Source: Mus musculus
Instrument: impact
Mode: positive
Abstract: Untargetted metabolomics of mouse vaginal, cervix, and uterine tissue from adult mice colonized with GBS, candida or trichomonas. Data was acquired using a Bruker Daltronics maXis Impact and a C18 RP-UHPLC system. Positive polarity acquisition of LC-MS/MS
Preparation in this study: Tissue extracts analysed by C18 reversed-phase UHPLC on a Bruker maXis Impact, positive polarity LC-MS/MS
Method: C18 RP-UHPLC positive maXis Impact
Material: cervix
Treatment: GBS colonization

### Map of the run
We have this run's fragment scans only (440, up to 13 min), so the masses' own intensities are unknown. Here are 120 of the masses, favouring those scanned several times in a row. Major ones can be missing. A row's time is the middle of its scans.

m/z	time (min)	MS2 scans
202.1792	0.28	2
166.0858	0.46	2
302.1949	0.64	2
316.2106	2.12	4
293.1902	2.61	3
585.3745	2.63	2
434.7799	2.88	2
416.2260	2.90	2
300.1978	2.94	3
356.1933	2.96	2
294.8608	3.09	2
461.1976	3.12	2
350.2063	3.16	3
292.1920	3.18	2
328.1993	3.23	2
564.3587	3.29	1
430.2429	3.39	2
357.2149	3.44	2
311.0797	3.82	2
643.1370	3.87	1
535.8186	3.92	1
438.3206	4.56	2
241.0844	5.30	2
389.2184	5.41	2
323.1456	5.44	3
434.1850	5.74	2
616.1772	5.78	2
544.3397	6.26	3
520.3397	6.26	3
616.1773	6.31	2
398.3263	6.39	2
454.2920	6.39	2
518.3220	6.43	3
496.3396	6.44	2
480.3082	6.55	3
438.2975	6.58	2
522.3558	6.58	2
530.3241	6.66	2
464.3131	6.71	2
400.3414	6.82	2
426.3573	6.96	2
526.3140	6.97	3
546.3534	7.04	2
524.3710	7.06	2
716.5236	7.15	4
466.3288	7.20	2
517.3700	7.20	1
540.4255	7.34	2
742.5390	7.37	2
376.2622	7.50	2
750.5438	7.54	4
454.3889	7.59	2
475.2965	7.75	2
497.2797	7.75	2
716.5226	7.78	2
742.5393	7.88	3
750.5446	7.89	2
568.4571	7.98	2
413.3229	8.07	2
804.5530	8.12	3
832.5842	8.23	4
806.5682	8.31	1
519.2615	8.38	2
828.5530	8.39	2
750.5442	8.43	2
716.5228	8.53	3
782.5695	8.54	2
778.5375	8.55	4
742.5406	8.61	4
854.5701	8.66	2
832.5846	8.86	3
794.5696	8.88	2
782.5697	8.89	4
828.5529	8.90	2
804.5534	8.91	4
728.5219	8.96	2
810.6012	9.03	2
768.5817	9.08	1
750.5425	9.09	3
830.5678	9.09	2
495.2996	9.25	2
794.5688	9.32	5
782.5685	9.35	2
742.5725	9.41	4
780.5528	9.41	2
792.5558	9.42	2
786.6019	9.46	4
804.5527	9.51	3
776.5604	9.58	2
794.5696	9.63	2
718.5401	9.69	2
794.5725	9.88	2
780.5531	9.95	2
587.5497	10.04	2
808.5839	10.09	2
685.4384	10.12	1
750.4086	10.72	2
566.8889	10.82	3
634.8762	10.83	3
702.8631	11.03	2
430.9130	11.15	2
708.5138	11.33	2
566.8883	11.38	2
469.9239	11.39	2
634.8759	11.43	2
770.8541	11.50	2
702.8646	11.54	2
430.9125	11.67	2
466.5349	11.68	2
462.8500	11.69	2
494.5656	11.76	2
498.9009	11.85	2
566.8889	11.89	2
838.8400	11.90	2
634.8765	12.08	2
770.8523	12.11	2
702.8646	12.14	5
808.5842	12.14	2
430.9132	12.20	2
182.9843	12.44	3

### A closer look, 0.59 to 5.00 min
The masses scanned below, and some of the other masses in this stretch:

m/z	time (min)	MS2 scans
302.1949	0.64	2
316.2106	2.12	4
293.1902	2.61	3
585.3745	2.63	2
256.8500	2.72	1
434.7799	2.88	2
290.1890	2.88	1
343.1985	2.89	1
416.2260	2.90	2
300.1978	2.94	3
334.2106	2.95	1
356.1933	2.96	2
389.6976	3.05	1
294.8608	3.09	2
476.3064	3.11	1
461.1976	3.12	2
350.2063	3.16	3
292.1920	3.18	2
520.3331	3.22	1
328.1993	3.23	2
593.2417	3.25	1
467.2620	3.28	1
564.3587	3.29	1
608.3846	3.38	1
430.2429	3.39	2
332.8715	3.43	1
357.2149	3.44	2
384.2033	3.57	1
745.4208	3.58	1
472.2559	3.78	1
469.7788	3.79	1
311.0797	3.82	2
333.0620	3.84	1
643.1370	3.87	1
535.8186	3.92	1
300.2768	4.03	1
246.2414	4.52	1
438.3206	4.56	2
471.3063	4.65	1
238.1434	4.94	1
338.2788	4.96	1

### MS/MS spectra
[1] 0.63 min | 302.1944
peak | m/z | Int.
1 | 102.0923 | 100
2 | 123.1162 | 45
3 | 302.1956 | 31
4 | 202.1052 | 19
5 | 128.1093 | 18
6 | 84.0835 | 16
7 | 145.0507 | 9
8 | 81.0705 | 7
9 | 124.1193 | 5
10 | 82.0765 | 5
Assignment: [M+H]+ of C15H27NO5; a weak lead is CC1(C)CC(OC(=O)CCC(=O)O)CC(C)(C)N1CCO or something close to it.
Fragment ions:
  302.1956 C15H28NO5+ (precursor)
  145.0507 C6H9O4+
  123.1162 C9H15+
  102.0923 C5H12NO+
  81.0705 C6H9+

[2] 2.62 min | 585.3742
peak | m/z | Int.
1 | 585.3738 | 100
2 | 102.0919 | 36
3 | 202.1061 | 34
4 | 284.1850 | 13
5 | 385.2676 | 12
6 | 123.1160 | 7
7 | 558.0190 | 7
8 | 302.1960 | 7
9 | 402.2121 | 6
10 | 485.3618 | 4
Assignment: C30H53N2O9+; most likely C30H52N2O9 as [M+H]+. No structure assigned.
Fragment ions:
  585.3738 C30H53N2O9+ (precursor)
  485.3618 C26H49N2O6+
  402.2121 C19H32NO8+
  385.2676 C20H37N2O5+
  302.1960 C15H28NO5+
  284.1850 C15H26NO4+
  202.1061 C9H16NO4+
  123.1160 C9H15+
  102.0919 C5H12NO+

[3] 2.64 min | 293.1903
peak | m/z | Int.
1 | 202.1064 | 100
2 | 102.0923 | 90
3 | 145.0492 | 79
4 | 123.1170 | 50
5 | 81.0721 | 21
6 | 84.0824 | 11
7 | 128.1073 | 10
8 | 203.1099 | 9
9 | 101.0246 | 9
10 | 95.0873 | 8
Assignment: Small ions: 123.1170 C9H15+, 102.0923 C5H12NO+.

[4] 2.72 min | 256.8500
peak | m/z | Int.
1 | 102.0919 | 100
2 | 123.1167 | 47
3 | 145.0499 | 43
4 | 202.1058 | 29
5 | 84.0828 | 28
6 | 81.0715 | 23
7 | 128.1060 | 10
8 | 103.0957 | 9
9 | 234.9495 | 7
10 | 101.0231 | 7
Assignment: Not annotated.

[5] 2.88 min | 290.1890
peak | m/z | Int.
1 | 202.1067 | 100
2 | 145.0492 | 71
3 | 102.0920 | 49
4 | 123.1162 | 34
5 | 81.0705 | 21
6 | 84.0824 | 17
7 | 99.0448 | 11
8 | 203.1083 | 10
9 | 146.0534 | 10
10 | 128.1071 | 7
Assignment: Small ions: 102.0920 C5H12NO+, 99.0448 C5H7O2+, 81.0705 C6H9+.

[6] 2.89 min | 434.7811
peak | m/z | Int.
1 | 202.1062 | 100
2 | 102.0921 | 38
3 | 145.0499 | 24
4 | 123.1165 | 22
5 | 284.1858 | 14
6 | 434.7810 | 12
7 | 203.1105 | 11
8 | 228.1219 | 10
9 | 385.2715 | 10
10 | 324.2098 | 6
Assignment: Small ions: 123.1165 C9H15+, 102.0921 C5H12NO+.

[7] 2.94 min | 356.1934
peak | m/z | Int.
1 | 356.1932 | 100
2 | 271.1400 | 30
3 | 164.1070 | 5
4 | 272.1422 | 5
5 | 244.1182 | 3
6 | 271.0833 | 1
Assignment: C18H27N3NaO3+; most likely C18H27N3O3 as [M+Na]+. No structure assigned. Another ion of the same compound would help confirm this.
Fragment ions:
  356.1932 C18H27N3NaO3+ (precursor)
  271.1400 C14H20N2NaO2+ (loss of C4H7NO)
  164.1070 C10H14NO+

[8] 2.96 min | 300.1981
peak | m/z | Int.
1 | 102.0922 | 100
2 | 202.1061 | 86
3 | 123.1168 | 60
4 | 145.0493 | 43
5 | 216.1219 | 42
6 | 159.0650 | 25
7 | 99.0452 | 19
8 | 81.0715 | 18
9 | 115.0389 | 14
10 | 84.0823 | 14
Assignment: Probably not a sample metabolite as such: magnesium adduct ion, MgC12H31NO4Na+.

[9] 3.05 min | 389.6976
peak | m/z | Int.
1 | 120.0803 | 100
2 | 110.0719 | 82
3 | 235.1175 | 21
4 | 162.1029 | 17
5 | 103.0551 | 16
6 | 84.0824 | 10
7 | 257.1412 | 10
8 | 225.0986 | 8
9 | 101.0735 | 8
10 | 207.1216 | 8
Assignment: Small ions: 103.0551 C8H7+.

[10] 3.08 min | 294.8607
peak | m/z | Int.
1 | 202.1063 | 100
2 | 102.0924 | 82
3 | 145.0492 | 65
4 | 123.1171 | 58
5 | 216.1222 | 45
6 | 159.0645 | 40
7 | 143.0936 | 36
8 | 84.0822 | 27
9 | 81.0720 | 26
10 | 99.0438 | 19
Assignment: No annotation.

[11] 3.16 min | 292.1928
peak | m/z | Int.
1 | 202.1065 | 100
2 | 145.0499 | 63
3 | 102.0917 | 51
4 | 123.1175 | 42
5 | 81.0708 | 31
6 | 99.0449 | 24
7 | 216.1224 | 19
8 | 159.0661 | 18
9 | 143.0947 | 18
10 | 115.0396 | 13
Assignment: Small ions: 123.1175 C9H15+, 115.0396 C5H7O3+, 99.0449 C5H7O2+, 81.0708 C6H9+.

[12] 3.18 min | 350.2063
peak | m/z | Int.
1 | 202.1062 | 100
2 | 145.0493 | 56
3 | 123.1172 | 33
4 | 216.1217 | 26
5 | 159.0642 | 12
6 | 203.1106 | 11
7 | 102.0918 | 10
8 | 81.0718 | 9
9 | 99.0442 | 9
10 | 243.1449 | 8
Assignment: C18H28N3O4+; most likely C18H27N3O4 as [M+H]+. No structure assigned. This scan alone may not settle the call.
Fragment ions:
  216.1217 C10H18NO4+
  202.1062 C9H16NO4+
  145.0493 C6H9O4+
  123.1172 C9H15+
  102.0918 C5H12NO+
  99.0442 C5H7O2+
Possible structures for C18H27N3O4 [M+H]+ (probability):
  0.06 Leu-Ala-Phe, CC(C)CC(N)C(=O)NC(C)C(=O)NC(Cc1ccccc1)C(=O)O
  0.06 Phe-Ala-Ile, CCC(C)C(NC(=O)C(C)NC(=O)C(N)Cc1ccccc1)C(=O)O
  0.04 Phe-Ile-Ala, CCC(C)C(NC(=O)C(N)Cc1ccccc1)C(=O)NC(C)C(=O)O
  0.04 Ala-Phe-Leu, CC(C)CC(NC(=O)C(Cc1ccccc1)NC(=O)C(C)N)C(=O)O
  0.04 Phe-Leu-Ala, CC(C)CC(NC(=O)C(N)Cc1ccccc1)C(=O)NC(C)C(=O)O
  0.76 not listed

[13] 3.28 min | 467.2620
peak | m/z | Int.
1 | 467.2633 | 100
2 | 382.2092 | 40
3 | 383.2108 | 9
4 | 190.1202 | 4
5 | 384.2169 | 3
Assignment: Tentative composition C24H36N4NaO4+.
Fragment ions:
  467.2633 C24H36N4NaO4+ (precursor)
  382.2092 C20H29N3NaO3+ (loss of C4H7NO)
Possible structures for C24H36N4O4 [M+Na]+ (probability):
  0.07 CCCNC(=O)N(C)CC1Oc2ncc(C3=CCCC3)cc2C(=O)N(C(C)CO)CC1C
  0.04 CC(C)NC(=O)N1CCC(CC(=O)O)C(CCN2CC3CC(C2)c2cccc(=O)n2C3)C1
  0.89 not listed

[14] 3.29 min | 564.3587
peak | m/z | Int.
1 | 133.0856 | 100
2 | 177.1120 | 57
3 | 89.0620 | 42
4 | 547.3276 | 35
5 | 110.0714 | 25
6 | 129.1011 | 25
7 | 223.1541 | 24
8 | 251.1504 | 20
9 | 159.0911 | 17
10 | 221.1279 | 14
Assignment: [M+NH4]+ of C24H50O13, probably dodecaethylene glycol, OCCOCCOCCOCCOCCOCCOCCOCCOCCOCCOCCOCCO. Likely class: Organooxygen compounds.
Fragment ions:
  251.1504 C11H23O6+
  223.1541 C10H23O5+
  177.1120 C8H17O4+
  133.0856 C6H13O3+
Possible structures for C24H50O13 [M+NH4]+ (probability):
  0.79 dodecaethylene glycol, OCCOCCOCCOCCOCCOCCOCCOCCOCCOCCOCCOCCO
  0.21 not listed

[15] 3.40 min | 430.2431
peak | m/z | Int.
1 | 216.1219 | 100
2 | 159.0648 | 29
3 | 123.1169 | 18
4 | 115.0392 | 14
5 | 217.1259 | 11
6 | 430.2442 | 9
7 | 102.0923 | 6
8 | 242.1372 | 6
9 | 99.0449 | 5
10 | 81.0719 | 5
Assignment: [M+H]+ of C21H35NO8, probably COC(=O)CCC(=O)OCCN1C(C)(C)CC(OC(=O)CCC(=O)OC)CC1(C)C. Likely class: Carboxylic acids and derivatives.
Fragment ions:
  430.2442 C21H36NO8+ (precursor)
  242.1372 C12H20NO4+
  216.1219 C10H18NO4+
  159.0648 C7H11O4+
  123.1169 C9H15+
  115.0392 C5H7O3+
  102.0923 C5H12NO+
  99.0449 C5H7O2+
Possible structures for C21H35NO8 [M+H]+ (probability):
  0.78 COC(=O)CCC(=O)OCCN1C(C)(C)CC(OC(=O)CCC(=O)OC)CC1(C)C
  0.22 not listed

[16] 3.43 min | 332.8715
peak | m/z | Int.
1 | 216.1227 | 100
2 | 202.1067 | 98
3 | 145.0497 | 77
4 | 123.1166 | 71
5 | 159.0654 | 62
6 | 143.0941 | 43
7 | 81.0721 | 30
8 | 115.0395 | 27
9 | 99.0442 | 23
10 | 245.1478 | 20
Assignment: Small ions: 123.1166 C9H15+, 115.0395 C5H7O3+.

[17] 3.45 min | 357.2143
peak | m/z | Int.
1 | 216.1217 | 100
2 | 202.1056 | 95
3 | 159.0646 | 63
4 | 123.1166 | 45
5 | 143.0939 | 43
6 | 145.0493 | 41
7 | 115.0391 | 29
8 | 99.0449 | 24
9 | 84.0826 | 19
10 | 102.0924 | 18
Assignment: Probably not a sample metabolite as such: magnesium adduct ion, MgC17H34N2O2Cl+.

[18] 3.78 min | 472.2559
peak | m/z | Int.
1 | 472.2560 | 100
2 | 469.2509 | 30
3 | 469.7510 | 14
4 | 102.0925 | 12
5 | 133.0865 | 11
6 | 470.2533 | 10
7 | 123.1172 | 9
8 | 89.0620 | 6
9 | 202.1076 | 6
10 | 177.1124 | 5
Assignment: Small ions: 123.1172 C9H15+, 102.0925 C5H12NO+.

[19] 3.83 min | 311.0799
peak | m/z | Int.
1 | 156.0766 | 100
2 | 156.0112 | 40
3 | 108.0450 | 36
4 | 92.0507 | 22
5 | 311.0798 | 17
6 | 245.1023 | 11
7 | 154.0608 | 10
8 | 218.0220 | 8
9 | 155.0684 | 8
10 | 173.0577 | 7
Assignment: [M+H]+ of C12H14N4O4S, probably Sulfadimethoxine, COc1cc(NS(=O)(=O)c2ccc(N)cc2)nc(OC)n1. Likely class: Benzene and substituted derivatives.
Fragment ions:
  311.0798 C12H15N4O4S+ (precursor)
  245.1023 C12H13N4O2+ (loss of H2O2S)
  218.0220 C6H8N3O4S+ (loss of C6H7N)
  156.0766 C6H10N3O2+
  156.0112 C6H6NO2S+
  154.0608 C6H8N3O2+
  108.0450 C6H6NO+
  92.0507 C6H6N+
Possible structures for C12H14N4O4S [M+H]+ (probability):
  0.79 Sulfadimethoxine, COc1cc(NS(=O)(=O)c2ccc(N)cc2)nc(OC)n1
  0.09 sulphamoprine, COc1cc(OC)nc(NS(=O)(=O)c2ccc(N)cc2)n1
  0.05 Sulfadoxine, COc1ncnc(NS(=O)(=O)c2ccc(N)cc2)c1OC
  0.07 not listed

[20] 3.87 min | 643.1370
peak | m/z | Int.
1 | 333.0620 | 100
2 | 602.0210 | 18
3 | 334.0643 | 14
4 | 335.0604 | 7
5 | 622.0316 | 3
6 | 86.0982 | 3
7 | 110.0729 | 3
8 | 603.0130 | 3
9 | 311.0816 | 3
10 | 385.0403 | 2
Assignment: Comes out with scan 19, and the two masses fit one molecule, C12H14N4O4S, as [M+H]+ there and [2M+Na]+ here. The ion is then C24H28N8NaO8S2+.

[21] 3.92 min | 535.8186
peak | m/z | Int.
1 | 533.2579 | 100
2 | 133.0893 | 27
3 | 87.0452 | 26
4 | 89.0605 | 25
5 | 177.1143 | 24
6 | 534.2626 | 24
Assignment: Small ions: 89.0605 C4H9O2+, 87.0452 C4H7O2+. Commonly read as 89.0605 (polyethylene glycol unit), though other structures fit.

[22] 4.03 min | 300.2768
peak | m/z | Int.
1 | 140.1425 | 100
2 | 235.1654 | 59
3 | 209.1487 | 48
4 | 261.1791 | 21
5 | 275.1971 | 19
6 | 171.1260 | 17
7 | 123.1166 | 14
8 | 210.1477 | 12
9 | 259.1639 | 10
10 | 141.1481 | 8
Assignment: Not annotated.

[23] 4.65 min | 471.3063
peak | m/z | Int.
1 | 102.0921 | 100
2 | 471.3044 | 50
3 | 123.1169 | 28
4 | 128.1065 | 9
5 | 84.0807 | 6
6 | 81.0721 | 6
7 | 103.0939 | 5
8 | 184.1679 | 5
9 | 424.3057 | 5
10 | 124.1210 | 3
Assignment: C24H43N2O7+; most likely C24H42N2O7 as [M+H]+. No structure assigned.
Fragment ions:
  471.3044 C24H43N2O7+ (precursor)
  128.1065 C7H14NO+
  123.1169 C9H15+
  102.0921 C5H12NO+
  84.0807 C5H10N+

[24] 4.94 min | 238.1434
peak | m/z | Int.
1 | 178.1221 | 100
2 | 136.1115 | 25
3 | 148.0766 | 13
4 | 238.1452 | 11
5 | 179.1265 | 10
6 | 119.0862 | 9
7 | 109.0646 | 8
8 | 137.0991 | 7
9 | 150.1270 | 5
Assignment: C13H20NO3+; most likely C13H19NO3 as [M+H]+. No structure assigned.
Fragment ions:
  238.1452 C13H20NO3+ (precursor)
  178.1221 C11H16NO+ (loss of C2H4O2)
  150.1270 C10H16N+ (loss of C3H4O3)
  148.0766 C9H10NO+ (loss of C4H10O2)
  136.1115 C9H14N+
  119.0862 C9H11+
  109.0646 C7H9O+

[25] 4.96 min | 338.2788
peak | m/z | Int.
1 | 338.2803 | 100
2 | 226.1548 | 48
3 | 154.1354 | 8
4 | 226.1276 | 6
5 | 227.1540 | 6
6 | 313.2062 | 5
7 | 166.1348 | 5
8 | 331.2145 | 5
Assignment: Tentative composition C19H36N3O2+.
Fragment ions:
  338.2803 C19H36N3O2+ (precursor)
  226.1548 C11H20N3O2+
  166.1348 C9H16N3+

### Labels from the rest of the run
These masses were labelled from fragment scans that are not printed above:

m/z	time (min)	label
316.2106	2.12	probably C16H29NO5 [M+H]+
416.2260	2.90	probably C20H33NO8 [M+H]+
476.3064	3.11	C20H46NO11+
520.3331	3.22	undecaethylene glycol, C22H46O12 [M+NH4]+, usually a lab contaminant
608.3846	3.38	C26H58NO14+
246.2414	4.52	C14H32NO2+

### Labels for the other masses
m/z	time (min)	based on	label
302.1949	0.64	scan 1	tentatively CC1(C)CC(OC(=O)CCC(=O)O)CC(C)(C)N1CCO or an isomer, C15H27NO5 [M+H]+, usually a lab contaminant
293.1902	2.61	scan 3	not assigned
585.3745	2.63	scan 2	probably C30H52N2O9 [M+H]+
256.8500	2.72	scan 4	not assigned
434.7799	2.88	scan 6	not assigned
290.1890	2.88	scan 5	not assigned
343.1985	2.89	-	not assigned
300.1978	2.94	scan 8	probably a magnesium adduct ion
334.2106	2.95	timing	probably [M+H]+ of the molecule that gives 356.1933 (C18H27N3O3)
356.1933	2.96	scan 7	probably C18H27N3O3 [M+Na]+
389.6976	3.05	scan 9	not assigned
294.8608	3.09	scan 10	not assigned
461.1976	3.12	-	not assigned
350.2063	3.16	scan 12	probably C18H27N3O4 [M+H]+
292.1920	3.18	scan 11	not assigned
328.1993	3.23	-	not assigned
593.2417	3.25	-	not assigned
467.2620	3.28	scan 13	tentatively C24H36N4NaO4+
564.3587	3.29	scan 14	likely dodecaethylene glycol, C24H50O13 [M+NH4]+, usually a lab contaminant
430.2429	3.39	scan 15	likely COC(=O)CCC(=O)OCCN1C(C)(C)CC(OC(=O)CCC(=O)OC)CC1(C)C, C21H35NO8 [M+H]+, usually a lab contaminant
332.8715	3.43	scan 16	not assigned
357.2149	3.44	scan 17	probably a magnesium adduct ion
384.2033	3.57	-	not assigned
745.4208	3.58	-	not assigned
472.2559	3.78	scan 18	not assigned
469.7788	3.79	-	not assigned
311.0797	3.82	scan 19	likely Sulfadimethoxine, C12H14N4O4S [M+H]+, often an added standard
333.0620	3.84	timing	probably [M+Na]+ of the molecule that gives 311.0797 (likely Sulfadimethoxine), often an added standard
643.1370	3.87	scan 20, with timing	probably [2M+Na]+ of the molecule that gives 311.0797 (likely Sulfadimethoxine), often an added standard
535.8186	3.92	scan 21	not assigned
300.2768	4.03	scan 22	not assigned
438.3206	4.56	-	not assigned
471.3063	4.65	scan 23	probably C24H42N2O7 [M+H]+
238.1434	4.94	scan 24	probably C13H19NO3 [M+H]+
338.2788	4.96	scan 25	tentatively C19H36N3O2+

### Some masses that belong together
- At 2.96 min, 2 masses probably come from one molecule, C18H27N3O3: 356.1933 [M+Na]+ and 334.2106 [M+H]+.
- At 3.82 min, 3 masses probably come from one molecule, likely Sulfadimethoxine (C12H14N4O4S), often an added standard: 311.0797 [M+H]+, 333.0620 [M+Na]+ and 643.1370 [2M+Na]+.